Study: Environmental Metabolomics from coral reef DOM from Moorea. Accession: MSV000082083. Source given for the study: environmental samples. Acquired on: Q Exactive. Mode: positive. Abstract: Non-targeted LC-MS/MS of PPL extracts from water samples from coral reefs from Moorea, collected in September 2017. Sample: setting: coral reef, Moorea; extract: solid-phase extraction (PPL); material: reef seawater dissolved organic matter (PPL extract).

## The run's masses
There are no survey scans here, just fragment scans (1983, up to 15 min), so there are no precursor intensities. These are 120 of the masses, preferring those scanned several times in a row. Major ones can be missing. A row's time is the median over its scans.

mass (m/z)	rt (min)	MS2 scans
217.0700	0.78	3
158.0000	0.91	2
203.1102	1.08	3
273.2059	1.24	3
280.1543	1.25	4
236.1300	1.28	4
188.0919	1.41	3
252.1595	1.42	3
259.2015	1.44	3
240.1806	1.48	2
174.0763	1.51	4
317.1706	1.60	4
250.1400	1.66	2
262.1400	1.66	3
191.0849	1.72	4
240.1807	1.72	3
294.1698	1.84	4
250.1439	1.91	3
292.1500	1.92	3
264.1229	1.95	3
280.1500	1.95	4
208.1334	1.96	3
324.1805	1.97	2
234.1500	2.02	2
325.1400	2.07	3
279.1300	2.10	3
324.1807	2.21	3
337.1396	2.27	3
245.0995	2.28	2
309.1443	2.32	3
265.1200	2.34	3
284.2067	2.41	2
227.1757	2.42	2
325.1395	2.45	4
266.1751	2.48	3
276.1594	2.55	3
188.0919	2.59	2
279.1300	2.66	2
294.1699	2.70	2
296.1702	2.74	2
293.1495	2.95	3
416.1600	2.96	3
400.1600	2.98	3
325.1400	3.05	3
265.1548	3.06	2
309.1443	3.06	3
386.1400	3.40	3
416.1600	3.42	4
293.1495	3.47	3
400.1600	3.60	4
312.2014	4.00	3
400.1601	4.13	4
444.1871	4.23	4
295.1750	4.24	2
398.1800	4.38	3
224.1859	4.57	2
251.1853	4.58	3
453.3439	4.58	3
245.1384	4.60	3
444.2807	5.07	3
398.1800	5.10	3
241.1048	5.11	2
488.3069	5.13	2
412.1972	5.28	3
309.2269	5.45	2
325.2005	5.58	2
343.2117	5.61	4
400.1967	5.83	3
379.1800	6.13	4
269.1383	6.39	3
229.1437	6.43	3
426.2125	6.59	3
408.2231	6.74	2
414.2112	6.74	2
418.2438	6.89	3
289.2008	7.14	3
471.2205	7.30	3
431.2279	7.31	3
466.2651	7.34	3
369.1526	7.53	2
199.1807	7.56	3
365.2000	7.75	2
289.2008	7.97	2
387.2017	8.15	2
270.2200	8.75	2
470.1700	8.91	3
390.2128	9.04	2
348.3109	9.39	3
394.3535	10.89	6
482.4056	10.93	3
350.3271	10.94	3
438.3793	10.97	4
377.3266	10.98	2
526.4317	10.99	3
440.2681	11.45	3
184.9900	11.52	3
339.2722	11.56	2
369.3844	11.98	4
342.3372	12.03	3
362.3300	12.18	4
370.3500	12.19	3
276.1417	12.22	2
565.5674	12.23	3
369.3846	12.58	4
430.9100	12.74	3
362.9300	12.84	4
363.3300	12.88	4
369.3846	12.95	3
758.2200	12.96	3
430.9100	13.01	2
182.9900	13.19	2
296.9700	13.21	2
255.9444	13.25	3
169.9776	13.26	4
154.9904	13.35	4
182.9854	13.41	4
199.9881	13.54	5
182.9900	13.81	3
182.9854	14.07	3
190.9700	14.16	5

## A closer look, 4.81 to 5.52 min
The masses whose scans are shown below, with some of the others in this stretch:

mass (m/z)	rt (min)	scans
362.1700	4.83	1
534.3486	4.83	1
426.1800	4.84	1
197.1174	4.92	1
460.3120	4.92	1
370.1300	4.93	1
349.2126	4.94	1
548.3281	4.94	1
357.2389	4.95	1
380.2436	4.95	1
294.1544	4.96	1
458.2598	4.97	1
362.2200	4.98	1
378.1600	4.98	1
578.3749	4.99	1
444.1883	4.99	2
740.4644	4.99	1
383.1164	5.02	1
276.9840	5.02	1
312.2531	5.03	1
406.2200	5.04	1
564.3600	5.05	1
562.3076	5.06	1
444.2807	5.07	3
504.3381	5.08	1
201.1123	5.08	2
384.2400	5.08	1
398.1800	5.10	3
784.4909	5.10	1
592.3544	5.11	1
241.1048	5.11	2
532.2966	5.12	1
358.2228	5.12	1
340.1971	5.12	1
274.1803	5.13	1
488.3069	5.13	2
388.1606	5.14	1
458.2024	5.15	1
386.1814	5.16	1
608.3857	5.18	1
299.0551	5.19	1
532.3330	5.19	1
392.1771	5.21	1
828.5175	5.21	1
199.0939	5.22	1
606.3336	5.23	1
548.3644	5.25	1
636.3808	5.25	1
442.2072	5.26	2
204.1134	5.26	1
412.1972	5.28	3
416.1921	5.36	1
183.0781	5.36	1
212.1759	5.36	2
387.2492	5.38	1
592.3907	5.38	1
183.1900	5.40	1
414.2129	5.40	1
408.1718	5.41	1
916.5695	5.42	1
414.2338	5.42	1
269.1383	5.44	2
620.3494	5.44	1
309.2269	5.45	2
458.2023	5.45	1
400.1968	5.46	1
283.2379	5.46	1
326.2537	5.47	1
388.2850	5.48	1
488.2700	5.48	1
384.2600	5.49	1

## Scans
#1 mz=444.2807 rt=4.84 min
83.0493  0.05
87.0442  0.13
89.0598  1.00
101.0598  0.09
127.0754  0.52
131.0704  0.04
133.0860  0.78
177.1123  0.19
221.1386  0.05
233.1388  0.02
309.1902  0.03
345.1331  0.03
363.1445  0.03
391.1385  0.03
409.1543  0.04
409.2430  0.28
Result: Ion C19H42NO10+, likely [M+NH4]+ of C19H38O10; structure open. (p = 0.89).
Peak formulas, by exact mass:
  83.0493 C5H7O+
  87.0442 C4H7O2+
  89.0598 C4H9O2+
  101.0598 C5H9O2+
  127.0754 C7H11O2+
  131.0704 C6H11O3+
  133.0860 C6H13O3+
  177.1123 C8H17O4+
  221.1386 C10H21O5+
  409.2430 C19H37O9+

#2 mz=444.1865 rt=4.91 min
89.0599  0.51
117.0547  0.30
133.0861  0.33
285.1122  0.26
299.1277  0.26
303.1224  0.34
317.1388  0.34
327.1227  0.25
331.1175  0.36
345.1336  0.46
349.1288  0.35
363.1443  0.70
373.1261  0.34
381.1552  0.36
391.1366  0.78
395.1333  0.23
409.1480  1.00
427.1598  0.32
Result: Ion C20H30NO10+, likely [M+NH4]+ of C20H26O10; structure open. (p = 0.97).
Peak formulas, by exact mass:
  89.0599 C4H9O2+
  117.0547 C5H9O3+
  133.0861 C6H13O3+
  285.1122 C17H17O4+
  299.1277 C18H19O4+
  303.1224 C17H19O5+
  317.1388 C18H21O5+
  327.1227 C19H19O5+
  331.1175 C18H19O6+
  345.1336 C19H21O6+
  349.1288 C18H21O7+
  363.1443 C19H23O7+
  381.1552 C19H25O8+
  395.1333 C19H23O9+
  427.1598 C20H27O10+

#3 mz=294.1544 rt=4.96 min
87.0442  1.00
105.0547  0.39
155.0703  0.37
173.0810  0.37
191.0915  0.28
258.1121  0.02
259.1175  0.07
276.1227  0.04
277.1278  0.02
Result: [M+NH4]+ of C12H20O7; best candidate, uncertain: 3R-[3R-(3R-Hydroxybutyryloxy)-butyryloxy)buteric acid, CC(O)CC(=O)OC(C)CC(=O)OC(C)CC(=O)O. (p = 0.70). Likely class: Carboxylic acids and derivatives.
Peak formulas, by exact mass:
  87.0442 C4H7O2+
  105.0547 C4H9O3+
  155.0703 C8H11O3+
  173.0810 C8H13O4+
  191.0915 C8H15O5+
  259.1175 C12H19O6+
Structure candidates for C12H20O7 [M+NH4]+, most likely first:
  0.70 3R-[3R-(3R-Hydroxybutyryloxy)-butyryloxy)buteric acid, CC(O)CC(=O)OC(C)CC(=O)OC(C)CC(=O)O
  0.30 other

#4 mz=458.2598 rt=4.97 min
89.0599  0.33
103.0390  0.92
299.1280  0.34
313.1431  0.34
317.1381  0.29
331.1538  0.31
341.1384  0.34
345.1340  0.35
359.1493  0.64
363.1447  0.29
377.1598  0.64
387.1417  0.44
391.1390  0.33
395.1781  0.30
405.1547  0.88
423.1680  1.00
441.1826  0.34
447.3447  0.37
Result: The ion is C19H40NO11+. This scan alone may not settle the call. Some main peaks are unassigned, so the spectrum may be mixed.

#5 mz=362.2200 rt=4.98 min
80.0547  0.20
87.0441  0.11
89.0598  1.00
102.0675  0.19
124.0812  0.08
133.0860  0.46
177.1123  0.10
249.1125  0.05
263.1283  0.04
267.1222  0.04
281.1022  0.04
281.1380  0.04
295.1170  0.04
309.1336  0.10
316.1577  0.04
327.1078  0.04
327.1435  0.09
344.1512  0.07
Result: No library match. No formula scored well. Low-mass fragments fit 133.0860 C6H13O3+, 89.0598 C4H9O2+, 87.0441 C4H7O2+. Often a marker: 133.0860 (polyethylene glycol unit), 89.0598 (polyethylene glycol unit); isomers are possible.

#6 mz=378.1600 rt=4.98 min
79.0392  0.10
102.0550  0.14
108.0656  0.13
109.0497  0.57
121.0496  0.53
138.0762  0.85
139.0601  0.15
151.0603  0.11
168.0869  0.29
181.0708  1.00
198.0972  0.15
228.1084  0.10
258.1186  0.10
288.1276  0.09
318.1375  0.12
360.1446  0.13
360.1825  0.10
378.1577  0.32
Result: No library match. No formula scored well. Mass differences fit C6H12O6 to 198.0972. Low-mass fragments fit 151.0603 C5H11O5+, 121.0496 C4H9O4+, 109.0497 C3H9O4+, 108.0656 C3H10NO3+, 102.0550 C4H8NO2+, 79.0392 C2H7O3+.

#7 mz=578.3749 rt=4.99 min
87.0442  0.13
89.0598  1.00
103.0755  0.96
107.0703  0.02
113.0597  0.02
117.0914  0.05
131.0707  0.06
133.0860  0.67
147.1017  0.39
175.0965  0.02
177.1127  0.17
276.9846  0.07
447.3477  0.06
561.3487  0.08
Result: [M+NH4]+ of C25H52O13; best candidate, uncertain: COCCOCCOCCOCCOCCOCCOCCOCCOCCOCCOCCOCCO. (p = 0.70). Likely class: Organooxygen compounds.
Peak formulas, by exact mass:
  87.0442 C4H7O2+
  89.0598 C4H9O2+
  103.0755 C5H11O2+
  117.0914 C6H13O2+
  131.0707 C6H11O3+
  133.0860 C6H13O3+
  147.1017 C7H15O3+
  177.1127 C8H17O4+
  561.3487 C25H53O13+
Structure candidates for C25H52O13 [M+NH4]+, most likely first:
  0.70 COCCOCCOCCOCCOCCOCCOCCOCCOCCOCCOCCOCCO
  0.30 other

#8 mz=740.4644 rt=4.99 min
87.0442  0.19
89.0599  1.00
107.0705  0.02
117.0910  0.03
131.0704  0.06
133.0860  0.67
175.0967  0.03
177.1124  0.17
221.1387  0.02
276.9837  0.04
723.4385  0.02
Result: Likely HO-PEG16-OH, OCCOCCOCCOCCOCCOCCOCCOCCOCCOCCOCCOCCOCCOCCOCCOCCO (C32H66O17, [M+NH4]+). (p = 0.84). Likely class: Organooxygen compounds.
Peak formulas, by exact mass:
  87.0442 C4H7O2+
  89.0599 C4H9O2+ from *CCOCCO
  131.0704 C6H11O3+
  133.0860 C6H13O3+ from *CCOCCOCCO
  177.1124 C8H17O4+ from *CCOCCOCCOCCO
  276.9837 C8H5O11+
Structure candidates for C32H66O17 [M+NH4]+, most likely first:
  0.84 HO-PEG16-OH, OCCOCCOCCOCCOCCOCCOCCOCCOCCOCCOCCOCCOCCOCCOCCOCCO
  0.16 other

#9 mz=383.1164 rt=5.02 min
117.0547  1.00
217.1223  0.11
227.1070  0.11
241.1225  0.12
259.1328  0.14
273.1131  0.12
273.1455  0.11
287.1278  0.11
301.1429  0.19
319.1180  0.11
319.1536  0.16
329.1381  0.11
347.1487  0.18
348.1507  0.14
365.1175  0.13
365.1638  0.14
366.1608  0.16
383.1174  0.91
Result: Reads as calcium adduct ion (CaC17H26NO4Cl+). (p = 0.59)

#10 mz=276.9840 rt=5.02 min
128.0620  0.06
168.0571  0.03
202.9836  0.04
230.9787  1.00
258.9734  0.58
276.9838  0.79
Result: Likely inorganic or metal-containing ion. (p = 0.80)

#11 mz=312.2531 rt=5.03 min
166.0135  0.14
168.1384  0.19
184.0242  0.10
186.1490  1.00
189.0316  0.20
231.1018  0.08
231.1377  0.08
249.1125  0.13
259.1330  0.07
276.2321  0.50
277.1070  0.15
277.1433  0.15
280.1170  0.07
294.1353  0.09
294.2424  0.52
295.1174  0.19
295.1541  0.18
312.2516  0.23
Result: Ion C18H34NO3+, likely [M+H]+ of C18H33NO3; structure open. (p = 0.75).
Peak formulas, by exact mass:
  168.1384 C10H18NO+
  186.1490 C10H20NO2+
  276.2321 C18H30NO+
  294.2424 C18H32NO2+
  312.2516 precursor

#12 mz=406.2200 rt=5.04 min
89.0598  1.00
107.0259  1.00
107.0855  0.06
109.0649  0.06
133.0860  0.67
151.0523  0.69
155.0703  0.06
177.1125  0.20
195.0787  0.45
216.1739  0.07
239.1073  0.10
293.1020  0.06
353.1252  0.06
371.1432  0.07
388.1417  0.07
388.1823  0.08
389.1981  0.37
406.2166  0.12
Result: [M+NH4]+ of C16H33ClO8; best candidate, uncertain: OCCOCCOCCOCCOCCOCCOCCOCCCl. (p = 0.65). Likely class: Organooxygen compounds.
Peak formulas, by exact mass:
  89.0598 C4H9O2+
  107.0259 C4H8ClO+
  107.0855 C8H11+
  109.0649 C7H9O+
  133.0860 C6H13O3+
  151.0523 C6H12ClO2+
  155.0703 C8H11O3+
  177.1125 C8H17O4+
  195.0787 C8H16ClO3+
  216.1739 C15H22N+
  406.2166 precursor
Structure candidates for C16H33ClO8 [M+NH4]+, most likely first:
  0.65 OCCOCCOCCOCCOCCOCCOCCOCCCl
  0.35 other

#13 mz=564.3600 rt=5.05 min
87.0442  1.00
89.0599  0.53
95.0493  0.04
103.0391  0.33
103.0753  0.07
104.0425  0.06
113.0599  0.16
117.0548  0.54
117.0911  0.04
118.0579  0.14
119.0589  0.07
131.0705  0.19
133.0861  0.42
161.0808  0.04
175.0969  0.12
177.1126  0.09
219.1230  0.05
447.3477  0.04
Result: Likely dodecaethylene glycol, OCCOCCOCCOCCOCCOCCOCCOCCOCCOCCOCCOCCO (C24H50O13, [M+NH4]+). (p = 0.82). Likely class: Organooxygen compounds.
Peak formulas, by exact mass:
  87.0442 C4H7O2+
  89.0599 C4H9O2+ from *CCOCCO
  95.0493 C6H7O+
  103.0391 C4H7O3+
  103.0753 C5H11O2+
  113.0599 C6H9O2+
  117.0548 C5H9O3+
  117.0911 C6H13O2+
  131.0705 C6H11O3+
  133.0861 C6H13O3+ from *CCOCCOCCO
  161.0808 C7H13O4+
  175.0969 C8H15O4+
  177.1126 C8H17O4+ from *CCOCCOCCOCCO
  219.1230 C10H19O5+
Structure candidates for C24H50O13 [M+NH4]+, most likely first:
  0.82 dodecaethylene glycol, OCCOCCOCCOCCOCCOCCOCCOCCOCCOCCOCCOCCO
  0.18 other

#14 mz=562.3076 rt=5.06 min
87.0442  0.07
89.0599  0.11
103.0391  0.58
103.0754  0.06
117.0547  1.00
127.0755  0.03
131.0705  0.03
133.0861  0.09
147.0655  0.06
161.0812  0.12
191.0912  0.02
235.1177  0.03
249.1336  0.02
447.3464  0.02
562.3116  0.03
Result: [M+NH4]+ of C23H44O14; best candidate, uncertain: COC(=O)COCCOCCOCCOCCOCCOCCOCCOCCOCCOCC(=O)O. (p = 0.63). Likely class: Carboxylic acids and derivatives.
Peak formulas, by exact mass:
  87.0442 C4H7O2+
  89.0599 C4H9O2+
  103.0391 C4H7O3+
  103.0754 C5H11O2+
  117.0547 C5H9O3+
  133.0861 C6H13O3+
  147.0655 C6H11O4+
  161.0812 C7H13O4+
  562.3116 precursor
Structure candidates for C23H44O14 [M+NH4]+, most likely first:
  0.63 COC(=O)COCCOCCOCCOCCOCCOCCOCCOCCOCCOCC(=O)O
  0.37 other

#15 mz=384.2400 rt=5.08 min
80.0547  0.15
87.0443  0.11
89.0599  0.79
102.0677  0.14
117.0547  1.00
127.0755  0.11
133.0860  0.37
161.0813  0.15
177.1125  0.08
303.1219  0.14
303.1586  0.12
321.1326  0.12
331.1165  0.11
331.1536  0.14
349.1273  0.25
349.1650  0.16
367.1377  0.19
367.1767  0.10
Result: Reads as calcium adduct ion (CaC17H39NO4Na+). (p = 0.57)

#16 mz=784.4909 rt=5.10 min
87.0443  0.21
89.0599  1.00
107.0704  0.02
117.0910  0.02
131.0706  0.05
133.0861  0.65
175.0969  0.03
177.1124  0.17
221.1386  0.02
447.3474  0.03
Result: Likely HO-PEG17-OH, OCCOCCOCCOCCOCCOCCOCCOCCOCCOCCOCCOCCOCCOCCOCCOCCOCCO (C34H70O18, [M+NH4]+). (p = 0.87). Likely class: Organooxygen compounds.
Peak formulas, by exact mass:
  87.0443 C4H7O2+
  89.0599 C4H9O2+ from *CCOCCO
  131.0706 C6H11O3+
  133.0861 C6H13O3+ from *CCOCCOCCO
  177.1124 C8H17O4+ from *CCOCCOCCOCCO
Structure candidates for C34H70O18 [M+NH4]+, most likely first:
  0.87 HO-PEG17-OH, OCCOCCOCCOCCOCCOCCOCCOCCOCCOCCOCCOCCOCCOCCOCCOCCOCCO
  0.13 other

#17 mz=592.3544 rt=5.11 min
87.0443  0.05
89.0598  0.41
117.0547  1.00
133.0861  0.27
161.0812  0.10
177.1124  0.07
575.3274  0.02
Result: Likely COC(=O)COCCOCCOCCOCCOCCOCCOCCOCCOCCOCCOCCO (C25H50O14, [M+NH4]+). (p = 0.74). Likely class: Carboxylic acids and derivatives.
Peak formulas, by exact mass:
  87.0443 C4H7O2+
  89.0598 C4H9O2+ from *CCOCCO
  117.0547 C5H9O3+
  133.0861 C6H13O3+ from *CCOCCOCCO
  161.0812 C7H13O4+
  177.1124 C8H17O4+ from *CCOCCOCCOCCO
Structure candidates for C25H50O14 [M+NH4]+, most likely first:
  0.74 COC(=O)COCCOCCOCCOCCOCCOCCOCCOCCOCCOCCOCCO
  0.26 other

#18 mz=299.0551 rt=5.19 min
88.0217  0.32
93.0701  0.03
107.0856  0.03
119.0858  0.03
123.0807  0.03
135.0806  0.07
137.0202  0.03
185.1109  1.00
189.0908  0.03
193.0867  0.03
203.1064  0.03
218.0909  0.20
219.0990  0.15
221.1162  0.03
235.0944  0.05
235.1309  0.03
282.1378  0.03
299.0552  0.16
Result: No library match. No formula scored well. Mass differences fit SO3 to 219.0990.

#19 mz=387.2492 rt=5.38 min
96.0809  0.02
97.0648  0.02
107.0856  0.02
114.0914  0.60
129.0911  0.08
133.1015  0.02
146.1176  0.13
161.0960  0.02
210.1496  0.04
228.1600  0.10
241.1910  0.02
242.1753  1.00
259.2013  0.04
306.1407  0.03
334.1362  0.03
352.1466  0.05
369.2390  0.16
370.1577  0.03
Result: Ion C19H35N2O6+, likely [M+H]+ of C19H34N2O6; structure open. (p = 0.96).
Peak formulas, by exact mass:
  114.0914 C6H12NO+
  129.0911 C7H13O2+
  146.1176 C7H16NO2+
  210.1496 C12H20NO2+
  228.1600 C12H22NO3+
  242.1753 C13H24NO3+
  259.2013 C13H27N2O3+
  369.2390 C19H33N2O5+
Structure candidates for C19H34N2O6 [M+H]+, most likely first:
  0.16 COC(=O)CCCCCNC(=O)CCCCCNC(=O)CCCCC(=O)O (in silico)
  0.84 other

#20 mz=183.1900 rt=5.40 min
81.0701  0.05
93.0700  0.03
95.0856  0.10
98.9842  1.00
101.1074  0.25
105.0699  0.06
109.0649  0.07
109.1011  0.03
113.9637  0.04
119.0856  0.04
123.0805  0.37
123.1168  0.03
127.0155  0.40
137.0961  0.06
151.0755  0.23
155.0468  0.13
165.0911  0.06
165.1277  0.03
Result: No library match. No formula scored well.

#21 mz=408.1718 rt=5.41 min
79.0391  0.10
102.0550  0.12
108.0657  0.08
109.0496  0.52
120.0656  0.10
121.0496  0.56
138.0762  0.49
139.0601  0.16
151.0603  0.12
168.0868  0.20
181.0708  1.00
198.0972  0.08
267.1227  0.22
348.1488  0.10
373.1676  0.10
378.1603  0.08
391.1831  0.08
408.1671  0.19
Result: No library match. No formula scored well. Low-mass fragments fit 151.0603 C5H11O5+, 121.0496 C4H9O4+, 120.0656 C4H10NO3+, 109.0496 C3H9O4+, 108.0657 C3H10NO3+, 102.0550 C4H8NO2+, 79.0391 C2H7O3+.

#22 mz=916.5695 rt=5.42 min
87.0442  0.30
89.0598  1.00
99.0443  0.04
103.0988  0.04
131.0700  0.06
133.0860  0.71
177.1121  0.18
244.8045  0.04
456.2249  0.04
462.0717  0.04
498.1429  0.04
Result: Likely OCCOCCOCCOCCOCCOCCOCCOCCOCCOCCOCCOCCOCCOCCOCCOCCOCCOCCOCCOCCO (C40H82O21, [M+NH4]+). (p = 0.76). Likely class: Organooxygen compounds.
Peak formulas, by exact mass:
  87.0442 C4H7O2+
  89.0598 C4H9O2+ from *CCOCCO
  99.0443 C5H7O2+
  131.0700 C6H11O3+
  133.0860 C6H13O3+ from *CCOCCOCCO
  177.1121 C8H17O4+ from *CCOCCOCCOCCO
Structure candidates for C40H82O21 [M+NH4]+, most likely first:
  0.76 OCCOCCOCCOCCOCCOCCOCCOCCOCCOCCOCCOCCOCCOCCOCCOCCOCCOCCOCCOCCO
  0.24 other

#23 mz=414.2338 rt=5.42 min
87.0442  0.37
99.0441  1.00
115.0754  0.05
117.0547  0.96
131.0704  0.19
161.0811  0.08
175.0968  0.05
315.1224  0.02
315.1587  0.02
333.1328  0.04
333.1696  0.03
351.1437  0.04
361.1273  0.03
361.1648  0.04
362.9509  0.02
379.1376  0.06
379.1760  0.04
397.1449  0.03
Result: Ion C17H36NO10+, likely [M+NH4]+ of C17H32O10; structure open. (p = 0.96). Likely class: Carboxylic acids and derivatives.
Peak formulas, by exact mass:
  87.0442 C4H7O2+
  99.0441 C5H7O2+
  115.0754 C6H11O2+
  117.0547 C5H9O3+
  131.0704 C6H11O3+
  161.0811 C7H13O4+
  175.0968 C8H15O4+
Structure candidates for C17H32O10 [M+NH4]+, most likely first:
  0.22 COC(=O)CCOCCOCCOCCOCCOCCOCCC(=O)O
  0.10 COC(=O)CCOCCOCCOCCOCCOCCOCC(=O)OC
  0.68 other

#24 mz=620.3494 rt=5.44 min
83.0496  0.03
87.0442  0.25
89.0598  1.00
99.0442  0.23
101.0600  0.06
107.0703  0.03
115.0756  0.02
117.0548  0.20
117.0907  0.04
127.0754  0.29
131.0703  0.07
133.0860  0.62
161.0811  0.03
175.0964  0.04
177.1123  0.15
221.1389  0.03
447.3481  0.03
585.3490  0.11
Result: Ion C26H54NO15+, likely [M+NH4]+ of C26H50O15; structure open. (p = 0.97). Likely class: Carboxylic acids and derivatives.
Peak formulas, by exact mass:
  87.0442 C4H7O2+
  89.0598 C4H9O2+
  99.0442 C5H7O2+
  101.0600 C5H9O2+
  117.0548 C5H9O3+
  127.0754 C7H11O2+
  131.0703 C6H11O3+
  133.0860 C6H13O3+
  177.1123 C8H17O4+
Structure candidates for C26H50O15 [M+NH4]+, most likely first:
  0.46 O=C(O)CCOCCOCCOCCOCCOCCOCCOCCOCCOCCOCCOCCC(=O)O
  0.03 COC(=O)COCCOCCOCCOCCOCCOCCOCCOCCOCCOCCOCC(=O)OC
  0.51 other

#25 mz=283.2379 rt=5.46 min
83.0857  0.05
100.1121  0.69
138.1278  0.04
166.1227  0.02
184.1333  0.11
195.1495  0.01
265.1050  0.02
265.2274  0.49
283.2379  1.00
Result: The ion is C16H31N2O2+. This scan alone may not settle the call. (p = 0.95).
Peak formulas, by exact mass:
  83.0857 C6H11+
  100.1121 C6H14N+
  138.1278 C9H16N+
  184.1333 C10H18NO2+
  265.2274 C16H29N2O+
  283.2379 precursor

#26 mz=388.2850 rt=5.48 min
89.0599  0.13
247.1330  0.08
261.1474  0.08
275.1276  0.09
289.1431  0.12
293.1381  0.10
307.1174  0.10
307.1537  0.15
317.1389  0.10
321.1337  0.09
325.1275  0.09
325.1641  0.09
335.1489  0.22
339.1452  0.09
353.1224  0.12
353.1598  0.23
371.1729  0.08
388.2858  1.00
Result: Tentative composition C24H38NO3+. This scan alone may not settle the call.

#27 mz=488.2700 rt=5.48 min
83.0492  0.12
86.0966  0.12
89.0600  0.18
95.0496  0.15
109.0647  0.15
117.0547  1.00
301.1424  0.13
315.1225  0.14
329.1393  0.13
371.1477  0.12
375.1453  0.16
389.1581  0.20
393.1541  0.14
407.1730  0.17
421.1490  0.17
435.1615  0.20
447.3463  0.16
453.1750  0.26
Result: Ion C20H42NO12+, likely [M+NH4]+ of C20H38O12; structure open.

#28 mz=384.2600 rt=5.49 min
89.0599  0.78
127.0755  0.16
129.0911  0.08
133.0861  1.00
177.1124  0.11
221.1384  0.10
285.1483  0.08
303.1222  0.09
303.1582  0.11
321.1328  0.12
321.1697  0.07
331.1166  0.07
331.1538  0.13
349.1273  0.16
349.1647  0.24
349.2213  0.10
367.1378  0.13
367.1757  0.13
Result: Ion C17H38NO8+, likely [M+NH4]+ of C17H34O8; structure open. (p = 0.96).
Peak formulas, by exact mass:
  89.0599 C4H9O2+
  127.0755 C7H11O2+
  129.0911 C7H13O2+
  133.0861 C6H13O3+
  177.1124 C8H17O4+
  221.1384 C10H21O5+

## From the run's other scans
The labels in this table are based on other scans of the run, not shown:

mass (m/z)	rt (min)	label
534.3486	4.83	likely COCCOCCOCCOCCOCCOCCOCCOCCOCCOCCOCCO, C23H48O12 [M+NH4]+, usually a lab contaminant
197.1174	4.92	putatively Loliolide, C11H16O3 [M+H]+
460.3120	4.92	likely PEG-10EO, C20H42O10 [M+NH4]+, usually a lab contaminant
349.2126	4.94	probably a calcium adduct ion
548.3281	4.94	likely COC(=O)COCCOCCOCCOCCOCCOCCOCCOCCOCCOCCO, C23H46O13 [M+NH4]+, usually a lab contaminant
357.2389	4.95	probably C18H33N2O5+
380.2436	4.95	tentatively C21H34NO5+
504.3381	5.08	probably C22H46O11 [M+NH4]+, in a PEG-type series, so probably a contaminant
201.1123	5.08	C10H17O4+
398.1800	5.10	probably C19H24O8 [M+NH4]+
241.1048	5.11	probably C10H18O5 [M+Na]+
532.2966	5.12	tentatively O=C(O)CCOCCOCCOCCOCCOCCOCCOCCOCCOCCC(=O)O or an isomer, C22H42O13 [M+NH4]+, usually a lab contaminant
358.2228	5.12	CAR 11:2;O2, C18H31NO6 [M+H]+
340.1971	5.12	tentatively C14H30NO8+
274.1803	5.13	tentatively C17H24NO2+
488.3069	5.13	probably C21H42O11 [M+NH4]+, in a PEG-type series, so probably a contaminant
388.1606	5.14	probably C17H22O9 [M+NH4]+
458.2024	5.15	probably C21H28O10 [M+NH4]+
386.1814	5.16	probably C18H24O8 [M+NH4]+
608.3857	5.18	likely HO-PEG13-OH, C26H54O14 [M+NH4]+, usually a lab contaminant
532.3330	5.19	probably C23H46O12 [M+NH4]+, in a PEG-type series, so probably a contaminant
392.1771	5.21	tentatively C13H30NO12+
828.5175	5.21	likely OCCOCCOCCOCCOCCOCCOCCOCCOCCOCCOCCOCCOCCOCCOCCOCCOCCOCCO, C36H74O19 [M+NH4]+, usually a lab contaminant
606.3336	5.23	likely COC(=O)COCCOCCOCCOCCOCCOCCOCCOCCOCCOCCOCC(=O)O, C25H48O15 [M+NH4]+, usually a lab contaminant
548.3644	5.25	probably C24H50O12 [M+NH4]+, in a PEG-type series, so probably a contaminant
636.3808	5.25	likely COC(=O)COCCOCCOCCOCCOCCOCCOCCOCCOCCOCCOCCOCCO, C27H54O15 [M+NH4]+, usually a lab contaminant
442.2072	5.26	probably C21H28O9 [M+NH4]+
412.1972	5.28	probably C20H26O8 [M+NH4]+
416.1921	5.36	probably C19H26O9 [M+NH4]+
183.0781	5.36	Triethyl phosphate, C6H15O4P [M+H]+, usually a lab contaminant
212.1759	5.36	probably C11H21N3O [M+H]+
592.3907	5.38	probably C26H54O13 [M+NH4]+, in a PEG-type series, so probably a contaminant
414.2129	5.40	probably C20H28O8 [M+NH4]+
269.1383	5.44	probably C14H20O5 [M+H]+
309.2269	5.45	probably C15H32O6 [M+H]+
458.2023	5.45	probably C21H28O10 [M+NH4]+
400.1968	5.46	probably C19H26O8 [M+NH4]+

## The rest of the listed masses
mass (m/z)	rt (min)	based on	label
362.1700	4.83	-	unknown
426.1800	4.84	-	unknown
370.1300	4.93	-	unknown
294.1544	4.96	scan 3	tentatively 3R-[3R-(3R-Hydroxybutyryloxy)-butyryloxy)buteric acid, C12H20O7 [M+NH4]+
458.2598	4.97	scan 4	probably C19H40NO11+ (the spectrum may be mixed)
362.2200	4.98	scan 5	unknown
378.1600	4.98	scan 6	unknown
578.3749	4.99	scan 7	tentatively COCCOCCOCCOCCOCCOCCOCCOCCOCCOCCOCCOCCO, C25H52O13 [M+NH4]+, usually a lab contaminant
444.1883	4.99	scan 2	probably C20H26O10 [M+NH4]+
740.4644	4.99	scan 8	likely HO-PEG16-OH, C32H66O17 [M+NH4]+, usually a lab contaminant
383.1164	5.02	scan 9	probably a calcium adduct ion
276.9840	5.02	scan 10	probably an inorganic or metal-containing ion
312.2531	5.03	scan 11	probably C18H33NO3 [M+H]+
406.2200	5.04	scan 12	tentatively OCCOCCOCCOCCOCCOCCOCCOCCCl, C16H33ClO8 [M+NH4]+, usually a lab contaminant
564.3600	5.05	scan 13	likely dodecaethylene glycol, C24H50O13 [M+NH4]+, usually a lab contaminant
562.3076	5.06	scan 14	tentatively COC(=O)COCCOCCOCCOCCOCCOCCOCCOCCOCCOCC(=O)O, C23H44O14 [M+NH4]+, usually a lab contaminant
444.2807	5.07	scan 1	probably C19H38O10 [M+NH4]+, in a PEG-type series, so probably a contaminant
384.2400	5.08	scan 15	probably a calcium adduct ion
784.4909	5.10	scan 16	likely HO-PEG17-OH, C34H70O18 [M+NH4]+, usually a lab contaminant
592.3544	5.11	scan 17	likely COC(=O)COCCOCCOCCOCCOCCOCCOCCOCCOCCOCCOCCO, C25H50O14 [M+NH4]+, usually a lab contaminant
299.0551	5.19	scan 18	unknown
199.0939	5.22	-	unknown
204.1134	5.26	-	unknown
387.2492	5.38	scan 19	probably C19H34N2O6 [M+H]+
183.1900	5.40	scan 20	unknown
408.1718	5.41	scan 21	unknown
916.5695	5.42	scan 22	likely OCCOCCOCCOCCOCCOCCOCCOCCOCCOCCOCCOCCOCCOCCOCCOCCOCCOCCOCCOCCO, C40H82O21 [M+NH4]+, usually a lab contaminant
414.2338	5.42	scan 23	probably C17H32O10 [M+NH4]+
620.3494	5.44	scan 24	probably C26H50O15 [M+NH4]+
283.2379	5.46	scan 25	probably C16H31N2O2+
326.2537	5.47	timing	probably [M+NH4]+ of the molecule that gives 309.2269 (C15H32O6)
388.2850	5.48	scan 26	tentatively C24H38NO3+
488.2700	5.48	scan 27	probably C20H38O12 [M+NH4]+
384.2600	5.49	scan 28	probably C17H34O8 [M+NH4]+

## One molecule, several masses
- At 5.45 min, 2 masses probably come from one molecule, C15H32O6: 309.2269 [M+H]+ and 326.2537 [M+NH4]+.